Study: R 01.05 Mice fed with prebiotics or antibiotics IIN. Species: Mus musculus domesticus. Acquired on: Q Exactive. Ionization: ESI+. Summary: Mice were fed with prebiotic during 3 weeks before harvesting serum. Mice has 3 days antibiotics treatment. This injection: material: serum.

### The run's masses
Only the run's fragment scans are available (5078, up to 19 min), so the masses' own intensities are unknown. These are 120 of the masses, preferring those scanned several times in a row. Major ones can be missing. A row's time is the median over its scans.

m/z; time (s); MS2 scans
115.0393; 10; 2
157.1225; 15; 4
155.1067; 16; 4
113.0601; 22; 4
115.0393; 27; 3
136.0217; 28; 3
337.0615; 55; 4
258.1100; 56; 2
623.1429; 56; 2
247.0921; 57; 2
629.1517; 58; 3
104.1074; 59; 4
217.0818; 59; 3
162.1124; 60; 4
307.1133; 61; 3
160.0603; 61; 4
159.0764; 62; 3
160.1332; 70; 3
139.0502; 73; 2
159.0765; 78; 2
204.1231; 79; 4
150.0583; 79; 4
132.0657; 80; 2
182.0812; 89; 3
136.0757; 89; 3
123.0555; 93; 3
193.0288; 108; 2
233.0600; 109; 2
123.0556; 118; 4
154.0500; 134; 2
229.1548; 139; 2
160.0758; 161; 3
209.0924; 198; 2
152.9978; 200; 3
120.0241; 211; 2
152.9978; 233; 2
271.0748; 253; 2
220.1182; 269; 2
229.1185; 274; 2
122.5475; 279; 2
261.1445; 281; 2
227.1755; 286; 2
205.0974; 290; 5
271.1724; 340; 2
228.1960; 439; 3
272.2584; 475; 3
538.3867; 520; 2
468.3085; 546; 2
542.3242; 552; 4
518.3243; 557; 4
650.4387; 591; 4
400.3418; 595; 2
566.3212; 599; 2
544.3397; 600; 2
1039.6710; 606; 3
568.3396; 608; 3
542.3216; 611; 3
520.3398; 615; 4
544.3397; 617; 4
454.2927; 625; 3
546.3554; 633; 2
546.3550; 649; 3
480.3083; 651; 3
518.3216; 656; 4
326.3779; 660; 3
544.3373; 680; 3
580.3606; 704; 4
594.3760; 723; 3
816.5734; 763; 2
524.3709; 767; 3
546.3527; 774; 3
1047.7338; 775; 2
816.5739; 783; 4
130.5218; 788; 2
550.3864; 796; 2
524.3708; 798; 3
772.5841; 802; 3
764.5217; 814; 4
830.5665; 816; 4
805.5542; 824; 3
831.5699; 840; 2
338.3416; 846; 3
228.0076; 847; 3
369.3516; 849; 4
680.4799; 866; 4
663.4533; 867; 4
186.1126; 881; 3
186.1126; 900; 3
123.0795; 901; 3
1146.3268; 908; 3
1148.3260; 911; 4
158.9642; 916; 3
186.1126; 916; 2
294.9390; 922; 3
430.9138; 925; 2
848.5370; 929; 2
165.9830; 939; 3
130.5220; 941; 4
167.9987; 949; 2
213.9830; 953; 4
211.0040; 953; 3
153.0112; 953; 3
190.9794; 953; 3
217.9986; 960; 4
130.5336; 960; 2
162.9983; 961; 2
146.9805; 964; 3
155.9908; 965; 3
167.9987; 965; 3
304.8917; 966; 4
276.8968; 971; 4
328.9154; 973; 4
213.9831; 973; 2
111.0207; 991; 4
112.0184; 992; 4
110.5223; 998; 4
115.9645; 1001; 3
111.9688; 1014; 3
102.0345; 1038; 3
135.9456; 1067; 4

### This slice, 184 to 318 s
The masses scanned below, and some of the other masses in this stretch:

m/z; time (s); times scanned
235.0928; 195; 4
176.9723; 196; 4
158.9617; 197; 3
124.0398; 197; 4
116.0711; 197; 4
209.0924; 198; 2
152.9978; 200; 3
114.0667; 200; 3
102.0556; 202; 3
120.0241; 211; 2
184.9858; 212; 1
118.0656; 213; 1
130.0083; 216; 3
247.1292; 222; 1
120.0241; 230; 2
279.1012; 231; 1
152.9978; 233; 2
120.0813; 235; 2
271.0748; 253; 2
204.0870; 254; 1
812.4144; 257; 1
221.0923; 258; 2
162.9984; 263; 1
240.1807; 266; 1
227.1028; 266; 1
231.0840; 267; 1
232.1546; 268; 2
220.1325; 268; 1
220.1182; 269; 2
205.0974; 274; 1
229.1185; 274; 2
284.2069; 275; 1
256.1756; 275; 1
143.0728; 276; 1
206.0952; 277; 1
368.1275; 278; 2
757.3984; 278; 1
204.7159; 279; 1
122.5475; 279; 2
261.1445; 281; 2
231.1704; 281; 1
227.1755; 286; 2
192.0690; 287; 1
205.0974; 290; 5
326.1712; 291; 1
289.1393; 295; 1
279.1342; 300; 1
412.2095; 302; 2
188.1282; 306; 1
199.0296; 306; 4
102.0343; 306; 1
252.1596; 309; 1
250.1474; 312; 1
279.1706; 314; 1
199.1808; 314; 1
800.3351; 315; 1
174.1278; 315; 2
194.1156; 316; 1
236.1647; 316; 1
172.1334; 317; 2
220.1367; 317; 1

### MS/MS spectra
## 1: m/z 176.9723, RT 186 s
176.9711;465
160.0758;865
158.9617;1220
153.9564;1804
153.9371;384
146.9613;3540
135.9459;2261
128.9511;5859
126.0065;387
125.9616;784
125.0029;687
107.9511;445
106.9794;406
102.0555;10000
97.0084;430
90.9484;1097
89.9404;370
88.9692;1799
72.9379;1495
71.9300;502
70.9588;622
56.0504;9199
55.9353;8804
Likely iron adduct ion: FeC3H7NO4+. A better scan would help confirm this. Estimated probability 0.92.

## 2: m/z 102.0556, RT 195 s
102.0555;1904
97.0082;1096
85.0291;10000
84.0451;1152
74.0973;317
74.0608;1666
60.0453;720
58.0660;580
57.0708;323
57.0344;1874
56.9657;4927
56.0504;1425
Likely formula C4H7NO2 ([M+H]+, ion C4H8NO2+). Estimated probability 0.73.
Candidates for C4H7NO2 [M+H]+, with the chance of each:
  Acetoacetamide, CC(=O)CC(N)=O, p=26%
  not listed, p=74%
Annotated peaks:
  56.0504 C3H6N+ (CH2O2 lost)
  57.0344 C3H5O+ (CH3NO lost)
  58.0660 C3H8N+ (CO2 lost)
  60.0453 C2H6NO+ (C2H2O lost)
  74.0608 C3H8NO+ (CO lost)
  84.0451 C4H6NO+ (H2O lost)
  85.0291 C4H5O2+ (NH3 lost)
  102.0555 C4H8NO2+ (precursor)

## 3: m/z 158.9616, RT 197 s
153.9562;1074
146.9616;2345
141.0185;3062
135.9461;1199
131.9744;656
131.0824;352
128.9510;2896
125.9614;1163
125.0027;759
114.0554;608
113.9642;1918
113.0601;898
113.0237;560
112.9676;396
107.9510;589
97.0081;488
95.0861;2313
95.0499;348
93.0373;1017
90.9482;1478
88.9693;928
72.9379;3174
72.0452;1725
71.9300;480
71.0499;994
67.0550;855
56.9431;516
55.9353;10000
Likely salt cluster ion. Estimated probability 0.97.

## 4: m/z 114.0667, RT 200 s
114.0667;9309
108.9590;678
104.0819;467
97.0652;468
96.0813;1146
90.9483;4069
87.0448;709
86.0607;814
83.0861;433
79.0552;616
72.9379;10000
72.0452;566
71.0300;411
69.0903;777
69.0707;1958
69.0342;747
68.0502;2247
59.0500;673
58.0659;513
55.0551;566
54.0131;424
Tentative composition C4H8N3O+.

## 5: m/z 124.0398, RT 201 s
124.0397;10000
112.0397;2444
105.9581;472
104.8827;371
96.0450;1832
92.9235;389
Tentative composition C6H6NO2+. Estimated probability 0.63.
Annotated peaks:
  96.0450 C5H6NO+ (CO lost)
  124.0397 C6H6NO2+ (precursor)

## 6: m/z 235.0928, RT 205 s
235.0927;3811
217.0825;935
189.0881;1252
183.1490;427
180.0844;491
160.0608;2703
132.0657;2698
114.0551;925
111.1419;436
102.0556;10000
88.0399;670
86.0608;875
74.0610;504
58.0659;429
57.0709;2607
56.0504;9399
[M+H]+ of C8H14N2O6; best candidate, uncertain: Ethylenediaminetriacetic acid, O=C(O)CNCCN(CC(=O)O)CC(=O)O. Estimated probability 0.70. Class: Carboxylic acids and derivatives.
Candidates for C8H14N2O6 [M+H]+, with the chance of each:
  Ethylenediaminetriacetic acid, O=C(O)CNCCN(CC(=O)O)CC(=O)O, p=70%
  not listed, p=30%
Annotated peaks:
  56.0504 C3H6N+
  57.0709 C4H9+
  58.0659 C3H8N+
  74.0610 C3H8NO+
  86.0608 C4H8NO+
  88.0399 C3H6NO2+
  102.0556 C4H8NO2+
  114.0551 C5H8NO2+
  132.0657 C5H10NO3+
  160.0608 C6H10NO4+ (C2H5NO2 lost)
  189.0881 C7H13N2O4+ (CH2O2 lost)
  217.0825 C8H13N2O5+ (H2O lost)
  235.0927 C8H15N2O6+ (precursor)

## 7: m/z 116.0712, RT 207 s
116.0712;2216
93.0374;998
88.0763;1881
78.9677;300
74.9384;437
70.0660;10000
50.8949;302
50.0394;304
Likely Proline, O=C(O)C1CCCN1 (C5H9NO2, [M+H]+). Estimated probability 0.72.
Candidates for C5H9NO2 [M+H]+, with the chance of each:
  Proline, O=C(O)C1CCCN1, p=72%
  not listed, p=28%
Annotated peaks:
  70.0660 C4H8N+ pyrrolinium (proline/pyrrolidine immonium)
  88.0763 C4H10NO+ (CO lost)
  116.0712 C5H10NO2+ (precursor)

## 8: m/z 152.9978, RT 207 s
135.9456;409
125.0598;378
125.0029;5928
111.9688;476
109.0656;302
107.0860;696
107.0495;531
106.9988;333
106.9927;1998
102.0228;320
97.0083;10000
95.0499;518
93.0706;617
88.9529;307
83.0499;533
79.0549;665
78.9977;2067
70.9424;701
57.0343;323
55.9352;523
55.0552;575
Likely metal adduct ion. Estimated probability 0.77.

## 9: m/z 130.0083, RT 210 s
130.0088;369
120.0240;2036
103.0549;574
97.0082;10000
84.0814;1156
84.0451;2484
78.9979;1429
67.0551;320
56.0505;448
Likely aluminium adduct ion: AlC3H5NO3+. Estimated probability 0.52.

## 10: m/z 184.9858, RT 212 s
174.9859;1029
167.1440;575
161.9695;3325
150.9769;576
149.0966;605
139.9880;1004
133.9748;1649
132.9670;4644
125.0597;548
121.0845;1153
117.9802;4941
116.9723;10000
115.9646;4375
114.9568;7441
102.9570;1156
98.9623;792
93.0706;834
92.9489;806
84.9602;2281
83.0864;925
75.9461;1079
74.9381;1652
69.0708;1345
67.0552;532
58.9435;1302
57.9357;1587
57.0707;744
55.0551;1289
Likely inorganic or metal-containing ion. Estimated probability 0.80.

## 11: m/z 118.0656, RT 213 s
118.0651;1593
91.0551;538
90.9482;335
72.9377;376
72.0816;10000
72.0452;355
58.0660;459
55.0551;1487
Tentative composition C8H8N+. Much of the strong signal is not assigned to this ion.

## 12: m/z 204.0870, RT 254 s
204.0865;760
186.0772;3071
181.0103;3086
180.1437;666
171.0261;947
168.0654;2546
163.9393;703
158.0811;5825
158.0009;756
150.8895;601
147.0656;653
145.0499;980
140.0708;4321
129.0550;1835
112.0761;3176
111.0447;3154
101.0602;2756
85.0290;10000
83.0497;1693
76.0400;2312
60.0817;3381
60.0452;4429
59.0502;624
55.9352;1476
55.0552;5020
Likely Adipoylglycine, O=C(O)CCCCC(=O)NCC(=O)O (C8H13NO5, [M+H]+). Estimated probability 0.90.
Candidates for C8H13NO5 [M+H]+, with the chance of each:
  Adipoylglycine, O=C(O)CCCCC(=O)NCC(=O)O, p=90%
  not listed, p=10%
Annotated peaks:
  55.0552 C4H7+
  59.0502 C3H7O+
  60.0452 C2H6NO+
  60.0817 C3H10N+
  76.0400 C2H6NO2+
  83.0497 C5H7O+
  85.0290 C4H5O2+
  101.0602 C5H9O2+
  111.0447 C6H7O2+ (C2H7NO3 lost)
  112.0761 C6H10NO+ (C2H4O4 lost)
  129.0550 C6H9O3+ (C2H5NO2 lost)
  140.0708 C7H10NO2+ (CH2O2 + H2O lost)
  145.0499 C6H9O4+ (C2H5NO lost)
  147.0656 C6H11O4+ (C2H3NO lost)
  158.0811 C7H12NO3+ (CH2O2 lost)
  168.0654 C8H10NO3+ (2 H2O lost)
  186.0772 C8H12NO4+ (H2O lost)
  204.0865 C8H14NO5+ (precursor)

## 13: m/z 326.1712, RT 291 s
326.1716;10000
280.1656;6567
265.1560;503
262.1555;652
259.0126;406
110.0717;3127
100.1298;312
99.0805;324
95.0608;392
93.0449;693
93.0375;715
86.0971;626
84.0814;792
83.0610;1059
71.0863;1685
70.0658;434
Likely formula C15H23N3O5 ([M+H]+, ion C15H24N3O5+). A better scan would help confirm this. Estimated probability 0.84.
Candidates for C15H23N3O5 [M+H]+, with the chance of each:
  O=C(O)CCCCCCCC(=O)NC(Cc1cnc[nH]1)C(=O)O (in silico), p=12%
  not listed, p=88%
Annotated peaks:
  70.0658 C4H8N+
  71.0863 C5H11+
  83.0610 C4H7N2+
  84.0814 C5H10N+
  86.0971 C5H12N+
  93.0449 C5H5N2+
  95.0608 C5H7N2+
  99.0805 C6H11O+
  110.0717 C5H8N3+
  262.1555 C14H20N3O2+ (CH2O2 + H2O lost)
  265.1560 C14H21N2O3+ (CH3NO2 lost)
  280.1656 C14H22N3O3+ (CH2O2 lost)
  326.1716 C15H24N3O5+ (precursor)

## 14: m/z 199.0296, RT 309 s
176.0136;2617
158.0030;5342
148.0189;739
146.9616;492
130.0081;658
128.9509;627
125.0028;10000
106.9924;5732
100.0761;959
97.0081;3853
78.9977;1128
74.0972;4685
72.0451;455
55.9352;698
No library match. No confident formula.

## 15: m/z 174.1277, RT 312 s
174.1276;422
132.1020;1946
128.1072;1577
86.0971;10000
Ion formula C12H16N+; adduct and structure open. A better scan would help confirm this. Estimated probability 0.98.
Candidates for C12H15N [M+H]+, with the chance of each:
  2,2,4-Trimethyl-1,2-dihydroquinoline, CC1=CC(C)(C)Nc2ccccc21, p=17%
  not listed, p=83%
Annotated peaks:
  86.0971 C5H12N+ (C7H4 lost)
  174.1276 C12H16N+ (precursor)

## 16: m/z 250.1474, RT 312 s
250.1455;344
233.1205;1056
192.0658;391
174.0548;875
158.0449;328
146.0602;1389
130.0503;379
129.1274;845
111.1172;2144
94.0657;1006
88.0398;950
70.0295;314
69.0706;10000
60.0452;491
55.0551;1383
Tentative composition C11H24NO3S+. Estimated probability 0.59.
Candidates for C11H23NO3S [M+H]+, with the chance of each:
  2-amino-3-(8-hydroxyoctylsulfanyl)propanoic acid, NC(CSCCCCCCCCO)C(=O)O, p=38%
  not listed, p=62%
Annotated peaks:
  55.0551 C4H7+
  60.0452 C2H6NO+
  69.0706 C5H9+
  88.0398 C3H6NO2+
  94.0657 C6H8N+
  111.1172 C8H15+
  129.1274 C8H17O+
  250.1455 C11H24NO3S+ (precursor)

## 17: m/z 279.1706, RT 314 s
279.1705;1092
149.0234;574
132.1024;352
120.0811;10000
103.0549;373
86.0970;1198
[M+H]+ of C15H22N2O3; a weak lead is H-Phe-Leu-OH, CC(C)CC(NC(=O)C(N)Cc1ccccc1)C(=O)O or something close to it. Estimated probability 0.55. Class: Carboxylic acids and derivatives.
Annotated peaks:
  86.0970 C5H12N+
  120.0811 C8H10N+
  149.0234 C8H5O3+
  279.1705 C15H23N2O3+ (precursor)

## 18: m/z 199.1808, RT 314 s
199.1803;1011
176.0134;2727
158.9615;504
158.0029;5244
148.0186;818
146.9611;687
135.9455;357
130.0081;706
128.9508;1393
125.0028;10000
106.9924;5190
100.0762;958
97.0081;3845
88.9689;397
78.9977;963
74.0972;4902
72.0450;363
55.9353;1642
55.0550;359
Tentative composition C11H23N2O+. A better scan would help confirm this. Much of the strong signal is not assigned to this ion.

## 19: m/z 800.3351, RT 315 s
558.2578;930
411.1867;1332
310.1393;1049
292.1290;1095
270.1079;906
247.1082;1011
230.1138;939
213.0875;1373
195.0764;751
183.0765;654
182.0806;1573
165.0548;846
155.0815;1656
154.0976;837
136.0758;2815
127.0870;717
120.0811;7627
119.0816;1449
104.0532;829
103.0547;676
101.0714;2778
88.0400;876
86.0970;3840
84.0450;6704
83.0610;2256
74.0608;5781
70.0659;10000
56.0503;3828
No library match. No confident formula. Fragments with one fitting formula: 154.0976 C7H12N3O+, 127.0870 C6H11N2O+, 120.0811 C8H10N+, 119.0816 C4H11N2O2+, 103.0547 C8H7+, 101.0714 C4H9N2O+, 88.0400 C3H6NO2+, 86.0970 C5H12N+, 84.0450 C4H6NO+, 83.0610 C4H7N2+, 74.0608 C3H8NO+, 70.0659 C4H8N+, 56.0503 C3H6N+. Commonly read as 120.0811 (phenylalanine immonium), 86.0970 (leucine or isoleucine immonium), 84.0450 (glutamate or glutamine fragment), though other structures fit.

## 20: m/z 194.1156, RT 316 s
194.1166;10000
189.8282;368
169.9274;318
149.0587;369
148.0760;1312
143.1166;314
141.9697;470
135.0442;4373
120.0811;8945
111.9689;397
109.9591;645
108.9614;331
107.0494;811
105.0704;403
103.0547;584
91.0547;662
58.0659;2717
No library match. No confident formula. Fragments with one fitting formula: 120.0811 C8H10N+, 58.0659 C3H8N+. Commonly read as 120.0811 (phenylalanine immonium), though other structures fit.

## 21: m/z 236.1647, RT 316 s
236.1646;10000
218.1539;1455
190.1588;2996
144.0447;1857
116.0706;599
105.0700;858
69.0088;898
Ion formula C14H22NO2+; adduct and structure open. A better scan would help confirm this.

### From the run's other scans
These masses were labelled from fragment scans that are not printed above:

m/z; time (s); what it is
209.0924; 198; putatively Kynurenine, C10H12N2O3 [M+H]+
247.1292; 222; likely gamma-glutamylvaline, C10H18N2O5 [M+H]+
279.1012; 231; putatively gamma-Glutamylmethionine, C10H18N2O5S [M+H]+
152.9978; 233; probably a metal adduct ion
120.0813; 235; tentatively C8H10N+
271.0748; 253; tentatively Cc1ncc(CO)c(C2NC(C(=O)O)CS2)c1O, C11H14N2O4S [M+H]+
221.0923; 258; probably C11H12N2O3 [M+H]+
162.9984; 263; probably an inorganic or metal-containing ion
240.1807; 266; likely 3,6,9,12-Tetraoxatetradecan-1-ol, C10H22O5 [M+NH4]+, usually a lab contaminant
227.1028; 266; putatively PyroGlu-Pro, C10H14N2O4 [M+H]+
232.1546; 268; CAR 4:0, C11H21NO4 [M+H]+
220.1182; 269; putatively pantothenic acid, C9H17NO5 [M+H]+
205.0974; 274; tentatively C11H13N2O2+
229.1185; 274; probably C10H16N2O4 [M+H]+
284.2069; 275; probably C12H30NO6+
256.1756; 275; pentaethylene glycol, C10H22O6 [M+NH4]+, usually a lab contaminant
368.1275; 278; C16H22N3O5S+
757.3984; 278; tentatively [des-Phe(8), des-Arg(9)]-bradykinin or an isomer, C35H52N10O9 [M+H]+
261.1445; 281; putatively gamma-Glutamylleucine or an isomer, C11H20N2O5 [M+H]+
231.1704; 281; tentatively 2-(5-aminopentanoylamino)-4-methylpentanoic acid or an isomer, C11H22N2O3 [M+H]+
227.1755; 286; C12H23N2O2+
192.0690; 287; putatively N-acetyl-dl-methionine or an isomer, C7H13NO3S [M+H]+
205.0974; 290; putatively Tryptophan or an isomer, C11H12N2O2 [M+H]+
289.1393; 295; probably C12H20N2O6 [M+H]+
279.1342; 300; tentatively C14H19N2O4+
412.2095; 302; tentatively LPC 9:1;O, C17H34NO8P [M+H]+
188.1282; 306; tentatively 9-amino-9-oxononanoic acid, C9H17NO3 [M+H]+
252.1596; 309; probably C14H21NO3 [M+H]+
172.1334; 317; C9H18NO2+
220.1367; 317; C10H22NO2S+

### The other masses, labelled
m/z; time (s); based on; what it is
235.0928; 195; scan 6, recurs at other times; tentatively Ethylenediaminetriacetic acid, C8H14N2O6 [M+H]+ (perhaps background, or a peak's tail)
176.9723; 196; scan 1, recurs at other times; probably an iron adduct ion (perhaps background, or a peak's tail)
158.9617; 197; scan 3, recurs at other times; probably a salt cluster ion (perhaps background, or a peak's tail)
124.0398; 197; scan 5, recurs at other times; tentatively C6H6NO2+ (perhaps background, or a peak's tail)
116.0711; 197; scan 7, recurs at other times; likely Proline, C5H9NO2 [M+H]+ (perhaps background, or a peak's tail)
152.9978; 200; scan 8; probably a metal adduct ion
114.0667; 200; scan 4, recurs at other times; tentatively C4H8N3O+ (perhaps background, or a peak's tail)
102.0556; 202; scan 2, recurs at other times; probably C4H7NO2 [M+H]+ (perhaps background, or a peak's tail)
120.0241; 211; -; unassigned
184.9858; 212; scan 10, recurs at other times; probably an inorganic or metal-containing ion (perhaps background, or a peak's tail)
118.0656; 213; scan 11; tentatively C8H8N+ (the spectrum may be mixed)
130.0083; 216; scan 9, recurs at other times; probably an aluminium adduct ion (perhaps background, or a peak's tail)
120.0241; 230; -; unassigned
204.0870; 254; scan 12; likely Adipoylglycine, C8H13NO5 [M+H]+
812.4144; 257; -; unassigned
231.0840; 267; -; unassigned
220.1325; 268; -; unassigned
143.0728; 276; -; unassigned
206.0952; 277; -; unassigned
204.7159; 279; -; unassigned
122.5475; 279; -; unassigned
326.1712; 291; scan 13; probably C15H23N3O5 [M+H]+
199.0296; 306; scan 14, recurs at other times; unassigned (perhaps background, or a peak's tail)
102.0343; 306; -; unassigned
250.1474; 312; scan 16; tentatively C11H24NO3S+
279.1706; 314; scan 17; tentatively H-Phe-Leu-OH or an isomer, C15H22N2O3 [M+H]+
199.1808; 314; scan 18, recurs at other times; tentatively C11H23N2O+ (the spectrum may be mixed) (perhaps background, or a peak's tail)
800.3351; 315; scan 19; unassigned
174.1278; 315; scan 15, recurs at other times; probably C12H16N+ (perhaps background, or a peak's tail)
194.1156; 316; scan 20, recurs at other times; unassigned (perhaps background, or a peak's tail)
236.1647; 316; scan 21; probably C14H22NO2+